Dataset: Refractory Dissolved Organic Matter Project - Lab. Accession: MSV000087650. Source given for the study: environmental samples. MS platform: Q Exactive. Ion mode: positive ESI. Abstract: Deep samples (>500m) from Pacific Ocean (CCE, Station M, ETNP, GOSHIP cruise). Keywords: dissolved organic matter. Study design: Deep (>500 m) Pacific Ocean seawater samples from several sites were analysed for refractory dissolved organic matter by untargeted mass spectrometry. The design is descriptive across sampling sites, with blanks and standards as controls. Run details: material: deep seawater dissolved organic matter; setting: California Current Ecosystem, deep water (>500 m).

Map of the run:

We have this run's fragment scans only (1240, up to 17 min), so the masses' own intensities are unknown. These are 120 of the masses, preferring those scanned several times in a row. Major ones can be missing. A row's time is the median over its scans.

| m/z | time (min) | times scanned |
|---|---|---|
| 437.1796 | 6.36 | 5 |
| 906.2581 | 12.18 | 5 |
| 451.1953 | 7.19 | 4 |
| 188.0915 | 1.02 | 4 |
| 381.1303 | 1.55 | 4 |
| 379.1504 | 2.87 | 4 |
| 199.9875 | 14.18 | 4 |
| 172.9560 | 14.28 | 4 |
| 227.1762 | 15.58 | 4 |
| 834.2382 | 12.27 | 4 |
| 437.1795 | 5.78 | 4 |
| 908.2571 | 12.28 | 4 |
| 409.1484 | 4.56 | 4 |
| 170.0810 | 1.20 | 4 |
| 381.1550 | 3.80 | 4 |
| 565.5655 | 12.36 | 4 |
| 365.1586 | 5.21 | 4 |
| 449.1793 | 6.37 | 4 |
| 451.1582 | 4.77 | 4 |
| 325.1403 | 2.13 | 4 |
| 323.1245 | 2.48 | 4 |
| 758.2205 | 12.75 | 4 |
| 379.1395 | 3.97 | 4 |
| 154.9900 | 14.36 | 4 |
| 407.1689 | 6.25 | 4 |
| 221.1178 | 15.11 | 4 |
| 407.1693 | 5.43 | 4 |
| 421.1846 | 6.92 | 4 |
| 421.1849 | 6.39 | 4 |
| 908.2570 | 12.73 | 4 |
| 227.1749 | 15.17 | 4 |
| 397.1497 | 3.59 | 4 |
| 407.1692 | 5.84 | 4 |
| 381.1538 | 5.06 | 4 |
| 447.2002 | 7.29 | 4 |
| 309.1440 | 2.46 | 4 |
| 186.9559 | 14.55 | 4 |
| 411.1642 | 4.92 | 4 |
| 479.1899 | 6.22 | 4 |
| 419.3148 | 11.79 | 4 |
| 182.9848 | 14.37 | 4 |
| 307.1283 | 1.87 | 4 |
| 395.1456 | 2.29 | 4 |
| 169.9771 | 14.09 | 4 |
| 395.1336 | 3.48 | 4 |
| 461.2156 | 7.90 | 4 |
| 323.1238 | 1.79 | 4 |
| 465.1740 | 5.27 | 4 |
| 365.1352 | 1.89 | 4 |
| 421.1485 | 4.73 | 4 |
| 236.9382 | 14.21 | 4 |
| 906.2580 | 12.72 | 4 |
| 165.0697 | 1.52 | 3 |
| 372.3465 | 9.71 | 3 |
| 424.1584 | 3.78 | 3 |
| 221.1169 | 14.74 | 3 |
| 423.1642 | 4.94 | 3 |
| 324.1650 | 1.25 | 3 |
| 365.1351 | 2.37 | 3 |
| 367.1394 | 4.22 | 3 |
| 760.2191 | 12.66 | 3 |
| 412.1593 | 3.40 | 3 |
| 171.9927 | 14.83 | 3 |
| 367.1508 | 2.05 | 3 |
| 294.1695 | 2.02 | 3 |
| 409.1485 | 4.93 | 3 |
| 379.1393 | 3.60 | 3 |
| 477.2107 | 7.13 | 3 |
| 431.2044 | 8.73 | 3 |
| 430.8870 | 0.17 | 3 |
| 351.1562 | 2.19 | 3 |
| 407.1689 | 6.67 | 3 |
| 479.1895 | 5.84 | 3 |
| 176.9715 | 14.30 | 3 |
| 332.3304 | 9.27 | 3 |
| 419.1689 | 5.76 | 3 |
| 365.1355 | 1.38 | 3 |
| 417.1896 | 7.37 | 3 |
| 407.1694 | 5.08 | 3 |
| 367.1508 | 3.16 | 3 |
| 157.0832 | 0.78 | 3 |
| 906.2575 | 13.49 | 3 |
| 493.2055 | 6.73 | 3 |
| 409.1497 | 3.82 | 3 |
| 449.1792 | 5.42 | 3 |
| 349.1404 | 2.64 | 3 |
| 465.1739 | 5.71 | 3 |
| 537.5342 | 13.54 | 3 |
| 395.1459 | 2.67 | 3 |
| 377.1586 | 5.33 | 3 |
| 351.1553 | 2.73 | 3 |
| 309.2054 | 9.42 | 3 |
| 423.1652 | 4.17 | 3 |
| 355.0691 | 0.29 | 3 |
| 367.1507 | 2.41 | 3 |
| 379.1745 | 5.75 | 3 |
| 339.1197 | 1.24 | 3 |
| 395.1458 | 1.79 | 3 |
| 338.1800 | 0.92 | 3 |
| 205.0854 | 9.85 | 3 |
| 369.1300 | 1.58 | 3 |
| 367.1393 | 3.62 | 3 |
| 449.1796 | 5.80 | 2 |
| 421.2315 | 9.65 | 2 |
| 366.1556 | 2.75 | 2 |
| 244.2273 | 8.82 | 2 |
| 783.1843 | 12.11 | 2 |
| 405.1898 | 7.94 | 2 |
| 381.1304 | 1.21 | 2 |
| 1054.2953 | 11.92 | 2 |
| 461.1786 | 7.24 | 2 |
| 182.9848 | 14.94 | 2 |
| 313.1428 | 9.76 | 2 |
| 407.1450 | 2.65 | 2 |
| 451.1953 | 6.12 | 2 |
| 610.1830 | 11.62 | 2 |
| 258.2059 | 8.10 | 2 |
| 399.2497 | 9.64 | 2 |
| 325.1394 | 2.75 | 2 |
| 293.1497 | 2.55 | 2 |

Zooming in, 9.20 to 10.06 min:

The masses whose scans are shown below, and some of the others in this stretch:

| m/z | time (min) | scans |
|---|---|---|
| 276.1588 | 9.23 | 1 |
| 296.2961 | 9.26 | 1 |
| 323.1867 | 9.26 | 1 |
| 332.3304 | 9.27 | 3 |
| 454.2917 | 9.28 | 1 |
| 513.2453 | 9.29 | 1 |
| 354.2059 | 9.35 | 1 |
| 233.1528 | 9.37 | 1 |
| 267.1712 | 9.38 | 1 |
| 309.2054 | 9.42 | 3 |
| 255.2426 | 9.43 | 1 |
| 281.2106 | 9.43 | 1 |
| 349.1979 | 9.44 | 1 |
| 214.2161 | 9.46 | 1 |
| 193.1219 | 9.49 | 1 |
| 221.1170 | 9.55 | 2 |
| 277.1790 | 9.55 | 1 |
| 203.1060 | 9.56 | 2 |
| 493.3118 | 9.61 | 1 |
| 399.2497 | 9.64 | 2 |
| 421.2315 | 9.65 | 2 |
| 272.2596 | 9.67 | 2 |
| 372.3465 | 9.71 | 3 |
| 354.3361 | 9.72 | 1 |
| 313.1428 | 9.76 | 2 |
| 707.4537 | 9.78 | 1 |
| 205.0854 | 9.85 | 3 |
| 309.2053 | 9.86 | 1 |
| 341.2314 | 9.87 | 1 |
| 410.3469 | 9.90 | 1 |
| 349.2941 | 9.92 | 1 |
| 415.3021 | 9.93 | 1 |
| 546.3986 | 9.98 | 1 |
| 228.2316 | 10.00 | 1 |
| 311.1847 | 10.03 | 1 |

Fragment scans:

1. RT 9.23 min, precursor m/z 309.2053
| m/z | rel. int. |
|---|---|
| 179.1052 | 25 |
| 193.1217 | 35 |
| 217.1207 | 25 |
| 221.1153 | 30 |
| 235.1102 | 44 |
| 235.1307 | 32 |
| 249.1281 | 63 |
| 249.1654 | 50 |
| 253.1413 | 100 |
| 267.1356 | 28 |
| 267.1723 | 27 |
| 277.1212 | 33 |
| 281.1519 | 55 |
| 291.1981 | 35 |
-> The ion is C18H29O4+.

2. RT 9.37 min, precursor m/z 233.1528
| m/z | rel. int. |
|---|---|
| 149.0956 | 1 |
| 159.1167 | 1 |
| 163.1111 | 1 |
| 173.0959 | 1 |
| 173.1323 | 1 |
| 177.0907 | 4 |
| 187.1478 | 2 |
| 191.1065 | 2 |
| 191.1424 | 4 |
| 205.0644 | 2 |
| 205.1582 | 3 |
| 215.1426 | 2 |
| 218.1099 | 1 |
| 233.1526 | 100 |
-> The ion is C15H21O2+.
Assigned peaks:
  149.0956 C10H13O+ (loss of C5H8O)
  159.1167 C12H15+ (loss of C3H6O2)
  163.1111 C11H15O+ (loss of C4H6O)
  173.0959 C12H13O+ (loss of C3H8O)
  173.1323 C13H17+ (loss of C2H4O2)
  177.0907 C11H13O2+ (loss of C4H8)
  187.1478 C14H19+ (loss of CH2O2)
  191.1065 C12H15O2+ (loss of C3H6)
  191.1424 C13H19O+ (loss of C2H2O)
  205.1582 C14H21O+ (loss of CO)
  215.1426 C15H19O+ (loss of H2O)
  233.1526 C15H21O2+ (precursor)

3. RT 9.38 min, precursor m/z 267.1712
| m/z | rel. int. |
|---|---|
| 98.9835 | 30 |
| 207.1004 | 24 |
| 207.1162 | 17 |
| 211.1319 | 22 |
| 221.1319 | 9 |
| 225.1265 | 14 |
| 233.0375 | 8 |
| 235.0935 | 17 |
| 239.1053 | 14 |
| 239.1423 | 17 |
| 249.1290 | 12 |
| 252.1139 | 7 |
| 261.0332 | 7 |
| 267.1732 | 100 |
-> No confident formula. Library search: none.

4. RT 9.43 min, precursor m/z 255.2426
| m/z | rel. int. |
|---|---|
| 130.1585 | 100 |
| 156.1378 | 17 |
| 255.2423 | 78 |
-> Ion C15H31N2O+, likely [M+H]+ of C15H30N2O; structure open. Class: Organic carbonic acids and derivatives.
Assigned peaks:
  130.1585 C8H20N+ (loss of C7H11NO)
  156.1378 C9H18NO+ (loss of C6H13N)
  255.2423 C15H31N2O+ (precursor)
Structure candidates for C15H30N2O [M+H]+, most likely first:
  1,1-dibutyl-3-cyclohexylurea, CCCCN(CCCC)C(=O)NC1CCCCC1 (32%)
  3-cyclohexyl-1,1-bis(2-methylpropyl)urea, CC(C)CN(CC(C)C)C(=O)NC1CCCCC1 (17%)
  none of these (51%)

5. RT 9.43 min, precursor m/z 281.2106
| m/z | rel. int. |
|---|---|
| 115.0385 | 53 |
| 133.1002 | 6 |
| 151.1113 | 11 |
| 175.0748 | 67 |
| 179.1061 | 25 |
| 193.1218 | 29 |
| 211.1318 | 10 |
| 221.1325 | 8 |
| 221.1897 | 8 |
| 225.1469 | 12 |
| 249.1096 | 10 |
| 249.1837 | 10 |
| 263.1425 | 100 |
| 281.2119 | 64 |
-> The ion is C17H29O3+.

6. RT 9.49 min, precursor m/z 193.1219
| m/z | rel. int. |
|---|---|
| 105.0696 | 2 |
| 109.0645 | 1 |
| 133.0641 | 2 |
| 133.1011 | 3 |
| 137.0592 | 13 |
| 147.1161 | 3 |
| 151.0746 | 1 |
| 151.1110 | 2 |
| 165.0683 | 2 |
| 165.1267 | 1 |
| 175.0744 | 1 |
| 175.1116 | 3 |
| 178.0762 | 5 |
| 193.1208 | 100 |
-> The ion is C12H17O2+.
Assigned peaks:
  105.0696 C8H9+ (loss of C4H8O2)
  109.0645 C7H9O+ (loss of C5H8O)
  133.0641 C9H9O+ (loss of C3H8O)
  133.1011 C10H13+ (loss of C2H4O2)
  137.0592 C8H9O2+ (loss of C4H8)
  147.1161 C11H15+ (loss of CH2O2)
  151.0746 C9H11O2+ (loss of C3H6)
  151.1110 C10H15O+ (loss of C2H2O)
  165.1267 C11H17O+ (loss of CO)
  175.1116 C12H15O+ (loss of H2O)
  193.1208 C12H17O2+ (precursor)

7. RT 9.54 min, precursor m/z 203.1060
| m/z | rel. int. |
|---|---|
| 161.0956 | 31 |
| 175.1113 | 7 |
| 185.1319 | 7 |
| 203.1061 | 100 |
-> The ion is C13H15O2+.
Assigned peaks:
  161.0956 C11H13O+ (loss of C2H2O)
  175.1113 C12H15O+ (loss of CO)
  203.1061 C13H15O2+ (precursor)

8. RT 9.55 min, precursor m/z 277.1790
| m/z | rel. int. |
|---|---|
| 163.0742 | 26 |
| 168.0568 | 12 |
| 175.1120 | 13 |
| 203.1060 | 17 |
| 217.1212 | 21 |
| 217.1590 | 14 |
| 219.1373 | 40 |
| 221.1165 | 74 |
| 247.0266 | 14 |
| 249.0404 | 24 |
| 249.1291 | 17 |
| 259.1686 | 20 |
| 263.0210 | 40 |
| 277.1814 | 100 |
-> The ion is C17H25O3+. This scan alone may not settle the call.

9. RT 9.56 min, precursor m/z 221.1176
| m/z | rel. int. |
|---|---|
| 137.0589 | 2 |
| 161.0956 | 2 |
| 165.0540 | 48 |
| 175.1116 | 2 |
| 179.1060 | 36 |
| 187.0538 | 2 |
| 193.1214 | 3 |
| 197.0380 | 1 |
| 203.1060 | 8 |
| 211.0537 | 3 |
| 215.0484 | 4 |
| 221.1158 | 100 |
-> Ion C13H17O3+, likely [M+H]+ of C13H16O3; structure open.
Assigned peaks:
  165.0540 C9H9O3+ (loss of C4H8)
  175.1116 C12H15O+ (loss of CH2O2)
  179.1060 C11H15O2+ (loss of C2H2O)
  193.1214 C12H17O2+ (loss of CO)
  203.1060 C13H15O2+ (loss of H2O)
  221.1158 C13H17O3+ (precursor)

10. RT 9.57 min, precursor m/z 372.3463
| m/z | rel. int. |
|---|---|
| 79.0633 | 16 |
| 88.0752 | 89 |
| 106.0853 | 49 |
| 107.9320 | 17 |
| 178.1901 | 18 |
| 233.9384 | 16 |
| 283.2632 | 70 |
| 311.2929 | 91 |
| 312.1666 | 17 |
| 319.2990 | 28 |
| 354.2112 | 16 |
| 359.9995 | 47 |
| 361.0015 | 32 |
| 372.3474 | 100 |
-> The ion is C22H46NO3+.

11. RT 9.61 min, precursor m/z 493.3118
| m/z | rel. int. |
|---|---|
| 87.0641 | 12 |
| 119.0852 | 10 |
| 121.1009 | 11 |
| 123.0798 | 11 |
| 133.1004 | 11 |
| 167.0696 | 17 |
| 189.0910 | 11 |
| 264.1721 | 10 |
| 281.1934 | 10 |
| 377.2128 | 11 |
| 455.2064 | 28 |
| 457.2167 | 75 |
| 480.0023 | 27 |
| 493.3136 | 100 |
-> The ion is C26H46NaO7+. Another ion of the same compound would help confirm this.

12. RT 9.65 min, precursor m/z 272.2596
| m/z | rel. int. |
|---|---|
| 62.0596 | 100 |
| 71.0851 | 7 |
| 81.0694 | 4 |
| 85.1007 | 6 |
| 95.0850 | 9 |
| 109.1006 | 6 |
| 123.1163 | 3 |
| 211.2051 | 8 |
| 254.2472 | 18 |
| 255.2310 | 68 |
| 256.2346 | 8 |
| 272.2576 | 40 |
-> Fragments with one fitting formula: 85.1007 C6H13+, 71.0851 C5H11+, 62.0596 C2H8NO+. No confident formula. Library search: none.

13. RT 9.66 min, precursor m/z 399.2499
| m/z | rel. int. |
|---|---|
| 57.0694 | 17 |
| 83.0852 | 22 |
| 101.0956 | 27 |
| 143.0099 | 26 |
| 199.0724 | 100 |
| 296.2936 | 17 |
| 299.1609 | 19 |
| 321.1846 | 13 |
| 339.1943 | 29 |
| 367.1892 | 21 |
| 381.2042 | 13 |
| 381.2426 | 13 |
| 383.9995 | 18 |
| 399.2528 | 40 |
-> Tentatively Tri(butoxyethyl)phosphate, CCCCOCCOP(=O)(OCCOCCCC)OCCOCCCC (C18H39O7P, [M+H]+). Class: Organic phosphoric acids and derivatives.
Assigned peaks:
  57.0694 C4H9+
  83.0852 C6H11+
  101.0956 C6H13O+
  143.0099 C2H8O5P+
  199.0724 C6H16O5P+
  299.1609 C12H28O6P+ (loss of C6H12O)
  399.2528 C18H40O7P+ (precursor)
Structure candidates for C18H39O7P [M+H]+, most likely first:
  Tri(butoxyethyl)phosphate, CCCCOCCOP(=O)(OCCOCCCC)OCCOCCCC (61%)
  none of these (39%)

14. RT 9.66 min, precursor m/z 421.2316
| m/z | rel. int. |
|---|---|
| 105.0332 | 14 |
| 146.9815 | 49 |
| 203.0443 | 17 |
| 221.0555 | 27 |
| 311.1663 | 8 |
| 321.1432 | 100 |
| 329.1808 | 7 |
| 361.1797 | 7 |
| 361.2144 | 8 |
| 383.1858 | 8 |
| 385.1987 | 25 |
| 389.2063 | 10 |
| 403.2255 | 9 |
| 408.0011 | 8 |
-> Comes out with scan 13, and together they fit one molecule, C18H39O7P, as [M+H]+ there and [M+Na]+ here. Going by this scan only: No confident formula. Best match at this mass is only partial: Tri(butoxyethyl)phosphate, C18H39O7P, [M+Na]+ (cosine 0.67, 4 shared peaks).

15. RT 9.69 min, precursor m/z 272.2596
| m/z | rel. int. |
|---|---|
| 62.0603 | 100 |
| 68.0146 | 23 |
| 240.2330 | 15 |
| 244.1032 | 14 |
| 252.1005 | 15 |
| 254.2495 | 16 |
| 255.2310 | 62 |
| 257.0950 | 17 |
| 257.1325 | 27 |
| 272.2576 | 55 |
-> Neutral losses: H2O to 254.2495, CH4O to 240.2330. No confident formula. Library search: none.

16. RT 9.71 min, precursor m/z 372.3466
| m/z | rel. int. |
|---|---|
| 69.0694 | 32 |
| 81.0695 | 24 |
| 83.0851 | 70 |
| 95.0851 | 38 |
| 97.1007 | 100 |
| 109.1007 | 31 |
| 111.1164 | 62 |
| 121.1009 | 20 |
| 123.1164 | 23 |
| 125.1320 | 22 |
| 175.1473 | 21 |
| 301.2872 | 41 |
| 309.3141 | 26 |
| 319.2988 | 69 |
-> The ion is C22H46NO3+.
Assigned peaks:
  69.0694 C5H9+
  81.0695 C6H9+
  83.0851 C6H11+
  95.0851 C7H11+
  97.1007 C7H13+
  109.1007 C8H13+
  111.1164 C8H15+
  121.1009 C9H13+
  123.1164 C9H15+
  125.1320 C9H17+
  175.1473 C13H19+
  301.2872 C22H37+
  309.3141 C21H41O+ (loss of CH5NO2)
  319.2988 C22H39O+ (loss of 2 H2O + NH3)

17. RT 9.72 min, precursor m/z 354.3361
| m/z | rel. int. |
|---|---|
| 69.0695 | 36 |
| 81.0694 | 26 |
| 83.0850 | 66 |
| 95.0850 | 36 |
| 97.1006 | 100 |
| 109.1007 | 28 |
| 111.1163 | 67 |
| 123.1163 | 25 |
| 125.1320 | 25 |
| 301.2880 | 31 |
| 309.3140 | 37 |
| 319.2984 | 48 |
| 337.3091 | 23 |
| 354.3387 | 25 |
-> The ion is C22H44NO2+.
Assigned peaks:
  69.0695 C5H9+
  81.0694 C6H9+
  83.0850 C6H11+
  95.0850 C7H11+
  97.1006 C7H13+
  109.1007 C8H13+
  111.1163 C8H15+
  123.1163 C9H15+
  125.1320 C9H17+
  301.2880 C22H37+ (loss of 2 H2O + NH3)
  309.3140 C21H41O+ (loss of CH3NO)
  319.2984 C22H39O+ (loss of H2O + NH3)
  337.3091 C22H41O2+ (loss of NH3)
  354.3387 C22H44NO2+ (precursor)

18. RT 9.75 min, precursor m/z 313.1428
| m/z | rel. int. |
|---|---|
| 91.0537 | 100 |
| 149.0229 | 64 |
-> Likely Benzyl butyl phthalate, CCCCOC(=O)c1ccccc1C(=O)OCc1ccccc1 or a close isomer (C19H20O4, [M+H]+). Class: Benzene and substituted derivatives.
Assigned peaks:
  91.0537 C7H7+
  149.0229 C8H5O3+ (loss of C11H16O)

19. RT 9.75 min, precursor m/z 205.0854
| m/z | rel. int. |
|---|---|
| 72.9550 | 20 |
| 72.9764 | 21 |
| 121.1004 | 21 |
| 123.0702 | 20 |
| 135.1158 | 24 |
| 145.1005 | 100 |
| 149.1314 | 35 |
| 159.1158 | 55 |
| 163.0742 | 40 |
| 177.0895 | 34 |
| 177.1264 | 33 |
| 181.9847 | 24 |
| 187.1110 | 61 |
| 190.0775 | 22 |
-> Tentative composition C12H13O3+.

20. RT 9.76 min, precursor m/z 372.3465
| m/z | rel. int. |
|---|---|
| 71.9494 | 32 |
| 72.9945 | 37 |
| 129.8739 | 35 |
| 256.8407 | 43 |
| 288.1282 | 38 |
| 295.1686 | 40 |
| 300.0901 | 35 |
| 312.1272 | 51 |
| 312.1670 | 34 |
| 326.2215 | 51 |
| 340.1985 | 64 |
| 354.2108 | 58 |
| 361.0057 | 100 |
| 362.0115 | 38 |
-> The ion is C22H46NO3+. This scan alone may not settle the call.

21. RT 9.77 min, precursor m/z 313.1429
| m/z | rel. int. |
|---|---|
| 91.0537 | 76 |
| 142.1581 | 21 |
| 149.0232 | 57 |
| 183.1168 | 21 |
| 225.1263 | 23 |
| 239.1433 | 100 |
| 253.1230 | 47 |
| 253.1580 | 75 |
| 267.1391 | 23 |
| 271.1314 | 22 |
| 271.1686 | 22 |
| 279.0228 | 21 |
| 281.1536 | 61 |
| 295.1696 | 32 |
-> The ion is C19H21O4+.

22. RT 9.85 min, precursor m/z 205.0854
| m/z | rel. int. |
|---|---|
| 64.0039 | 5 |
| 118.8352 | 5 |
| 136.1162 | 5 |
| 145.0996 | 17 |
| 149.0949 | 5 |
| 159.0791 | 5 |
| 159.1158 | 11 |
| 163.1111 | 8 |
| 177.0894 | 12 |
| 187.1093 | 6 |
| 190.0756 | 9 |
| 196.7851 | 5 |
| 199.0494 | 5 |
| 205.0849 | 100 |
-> The ion is C12H13O3+. This scan alone may not settle the call.

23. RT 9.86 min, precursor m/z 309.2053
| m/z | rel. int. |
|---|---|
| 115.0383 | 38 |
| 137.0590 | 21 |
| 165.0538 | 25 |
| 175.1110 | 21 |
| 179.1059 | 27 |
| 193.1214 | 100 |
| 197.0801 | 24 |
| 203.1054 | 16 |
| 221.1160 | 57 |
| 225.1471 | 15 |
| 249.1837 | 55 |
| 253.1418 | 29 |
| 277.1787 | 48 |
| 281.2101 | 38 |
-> Ion C18H29O4+, likely [M+H]+ of C18H28O4; structure open.
Assigned peaks:
  115.0383 C5H7O3+ (loss of C13H22O)
  137.0590 C8H9O2+ (loss of C10H20O2)
  165.0538 C9H9O3+ (loss of C9H20O)
  175.1110 C12H15O+ (loss of C6H14O3)
  179.1059 C11H15O2+ (loss of C7H14O2)
  193.1214 C12H17O2+ (loss of C6H12O2)
  197.0801 C10H13O4+ (loss of C8H16)
  221.1160 C13H17O3+ (loss of C5H12O)
  225.1471 C13H21O3+ (loss of C5H8O)
  249.1837 C16H25O2+ (loss of C2H4O2)
  253.1418 C14H21O4+ (loss of C4H8)
  277.1787 C17H25O3+ (loss of CH4O)
  281.2101 C17H29O3+ (loss of CO)

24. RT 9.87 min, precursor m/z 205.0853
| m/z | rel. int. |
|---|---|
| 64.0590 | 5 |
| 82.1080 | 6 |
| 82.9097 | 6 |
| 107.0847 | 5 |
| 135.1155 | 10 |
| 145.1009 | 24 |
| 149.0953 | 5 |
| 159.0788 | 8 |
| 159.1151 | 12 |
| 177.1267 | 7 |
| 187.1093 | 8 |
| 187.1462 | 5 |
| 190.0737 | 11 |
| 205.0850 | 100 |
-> The ion is C12H13O3+. This scan alone may not settle the call.

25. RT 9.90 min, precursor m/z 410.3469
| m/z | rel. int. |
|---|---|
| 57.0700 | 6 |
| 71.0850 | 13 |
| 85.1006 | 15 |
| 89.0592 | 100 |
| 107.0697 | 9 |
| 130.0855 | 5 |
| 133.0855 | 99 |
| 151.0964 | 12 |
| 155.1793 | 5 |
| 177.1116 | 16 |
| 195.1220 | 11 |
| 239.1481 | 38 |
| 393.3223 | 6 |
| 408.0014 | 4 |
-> Tentatively 2-[2-[2-[2-(2-undecoxyethoxy)ethoxy]ethoxy]ethoxy]ethanol, CCCCCCCCCCCOCCOCCOCCOCCOCCO or a related isomer (C21H44O6, [M+NH4]+). Class: Organooxygen compounds.
Assigned peaks:
  57.0700 C4H9+
  71.0850 C5H11+
  85.1006 C6H13+
  107.0697 C4H11O3+
  151.0964 C6H15O4+
  155.1793 C11H23+
  195.1220 C8H19O5+
  239.1481 C10H23O6+ (loss of C11H25N)

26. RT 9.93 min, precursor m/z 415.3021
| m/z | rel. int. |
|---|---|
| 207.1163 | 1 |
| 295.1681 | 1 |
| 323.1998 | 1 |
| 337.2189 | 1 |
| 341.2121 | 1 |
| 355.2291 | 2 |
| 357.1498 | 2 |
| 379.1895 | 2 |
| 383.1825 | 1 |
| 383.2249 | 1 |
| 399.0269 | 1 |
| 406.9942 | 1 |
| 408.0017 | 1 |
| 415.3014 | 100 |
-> Elutes with scan 25, and together they fit one molecule, C21H44O6, as [M+NH4]+ there and [M+Na]+ here. The ion is then C21H44NaO6+.

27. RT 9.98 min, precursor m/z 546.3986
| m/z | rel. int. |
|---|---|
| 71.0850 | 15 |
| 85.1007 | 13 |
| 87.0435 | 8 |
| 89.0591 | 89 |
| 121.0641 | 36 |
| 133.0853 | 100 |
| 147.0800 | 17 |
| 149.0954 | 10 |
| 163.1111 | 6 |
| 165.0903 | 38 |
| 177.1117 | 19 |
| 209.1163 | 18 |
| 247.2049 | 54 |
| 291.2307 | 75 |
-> Tentatively CCCCCCCCCc1ccc(OCCOCCOCCOCCOCCOCCOCCO)cc1 or a related isomer (C29H52O8, [M+NH4]+). Class: Benzene and substituted derivatives.
Assigned peaks:
  71.0850 C5H11+
  85.1007 C6H13+
  87.0435 C4H7O2+
  121.0641 C8H9O+
  147.0800 C10H11O+
  149.0954 C10H13O+
  163.1111 C11H15O+
  165.0903 C10H13O2+
  209.1163 C12H17O3+
  247.2049 C17H27O+
  291.2307 C19H31O2+
Structure candidates for C29H52O8 [M+NH4]+, most likely first:
  CCCCCCCCCc1ccc(OCCOCCOCCOCCOCCOCCOCCO)cc1 (22%)
  CCCCCCC(C)(C)c1ccc(OCCOCCOCCOCCOCCOCCOCCO)cc1 (18%)
  none of these (60%)

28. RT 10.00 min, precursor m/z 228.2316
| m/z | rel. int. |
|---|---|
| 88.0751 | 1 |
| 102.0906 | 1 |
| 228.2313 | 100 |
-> [M+H]+ of C14H29NO: Tetradecanamide, CCCCCCCCCCCCCC(N)=O, or an isomer much like it. Class: Fatty Acyls.
Assigned peaks:
  88.0751 C4H10NO+ (loss of C10H20)
  102.0906 C5H12NO+ (loss of C9H18)
  228.2313 C14H30NO+ (precursor)

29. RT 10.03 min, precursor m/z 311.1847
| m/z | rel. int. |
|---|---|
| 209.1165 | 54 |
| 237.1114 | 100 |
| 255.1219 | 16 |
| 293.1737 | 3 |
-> Ion C17H27O5+, likely [M+H]+ of C17H26O5; structure open.
Assigned peaks:
  209.1165 C12H17O3+ (loss of C5H10O2)
  237.1114 C13H17O4+ (loss of C4H10O)
  255.1219 C13H19O5+ (loss of C4H8)

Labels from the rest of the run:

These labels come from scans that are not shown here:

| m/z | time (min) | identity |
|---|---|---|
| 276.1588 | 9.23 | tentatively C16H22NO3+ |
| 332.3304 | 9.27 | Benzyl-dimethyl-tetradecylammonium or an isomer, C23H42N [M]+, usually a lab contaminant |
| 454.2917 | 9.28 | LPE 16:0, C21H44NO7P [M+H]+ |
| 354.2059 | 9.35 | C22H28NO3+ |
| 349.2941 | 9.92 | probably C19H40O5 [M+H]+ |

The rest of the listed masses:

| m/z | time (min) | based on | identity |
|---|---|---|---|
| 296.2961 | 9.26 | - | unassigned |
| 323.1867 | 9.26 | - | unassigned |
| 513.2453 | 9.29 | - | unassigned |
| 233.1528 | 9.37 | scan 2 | C15H21O2+ |
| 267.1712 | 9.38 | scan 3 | unassigned |
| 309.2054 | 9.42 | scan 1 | probably C18H29O4+ |
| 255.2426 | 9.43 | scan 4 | probably C15H30N2O [M+H]+ |
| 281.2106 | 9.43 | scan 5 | probably C17H29O3+ |
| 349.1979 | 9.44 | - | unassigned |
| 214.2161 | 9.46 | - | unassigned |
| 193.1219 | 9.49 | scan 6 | C12H17O2+ |
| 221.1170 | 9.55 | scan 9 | probably C13H16O3 [M+H]+ |
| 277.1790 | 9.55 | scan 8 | probably C17H25O3+ |
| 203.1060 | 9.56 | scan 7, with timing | probably [M+H-H2O]+ of the molecule that gives 221.1170 (C13H16O3) |
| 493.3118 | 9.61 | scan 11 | probably C26H46NaO7+ |
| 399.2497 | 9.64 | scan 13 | tentatively Tri(butoxyethyl)phosphate, C18H39O7P [M+H]+, usually a lab contaminant |
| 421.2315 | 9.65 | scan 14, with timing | probably [M+Na]+ of the molecule that gives 399.2497 (tentatively Tri(butoxyethyl)phosphate), usually a lab contaminant |
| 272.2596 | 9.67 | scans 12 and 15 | unassigned |
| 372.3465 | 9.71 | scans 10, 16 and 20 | probably C22H46NO3+ |
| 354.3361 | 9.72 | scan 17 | C22H44NO2+ |
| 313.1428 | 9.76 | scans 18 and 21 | likely Benzyl butyl phthalate or an isomer, C19H20O4 [M+H]+, usually a lab contaminant |
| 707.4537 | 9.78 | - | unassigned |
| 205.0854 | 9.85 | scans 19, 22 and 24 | tentatively C12H13O3+ |
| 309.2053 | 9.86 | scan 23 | probably C18H28O4 [M+H]+ |
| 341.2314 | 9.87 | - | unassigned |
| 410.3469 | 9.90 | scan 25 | tentatively 2-[2-[2-[2-(2-undecoxyethoxy)ethoxy]ethoxy]ethoxy]ethanol or an isomer, C21H44O6 [M+NH4]+, usually a lab contaminant |
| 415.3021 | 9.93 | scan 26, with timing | probably [M+Na]+ of the molecule that gives 410.3469 (C21H44O6), usually a lab contaminant |
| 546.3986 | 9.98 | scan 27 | tentatively CCCCCCCCCc1ccc(OCCOCCOCCOCCOCCOCCOCCO)cc1 or an isomer, C29H52O8 [M+NH4]+, usually a lab contaminant |
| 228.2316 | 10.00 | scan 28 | Tetradecanamide or an isomer, C14H29NO [M+H]+, usually a lab contaminant |
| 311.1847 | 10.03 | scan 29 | probably C17H26O5 [M+H]+ |

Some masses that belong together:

- At 9.55 min, 2 masses probably come from one molecule, C13H16O3: 221.1170 [M+H]+ and 203.1060 [M+H-H2O]+.
- At 9.64 min, 2 masses probably come from one molecule, tentatively Tri(butoxyethyl)phosphate (C18H39O7P), usually a lab contaminant: 399.2497 [M+H]+ and 421.2315 [M+Na]+.
- At 9.90 min, 2 masses probably come from one molecule, tentatively 2-[2-[2-[2-(2-undecoxyethoxy)ethoxy]ethoxy]ethoxy]ethanol or an isomer (C21H44O6), usually a lab contaminant: 410.3469 [M+NH4]+ and 415.3021 [M+Na]+.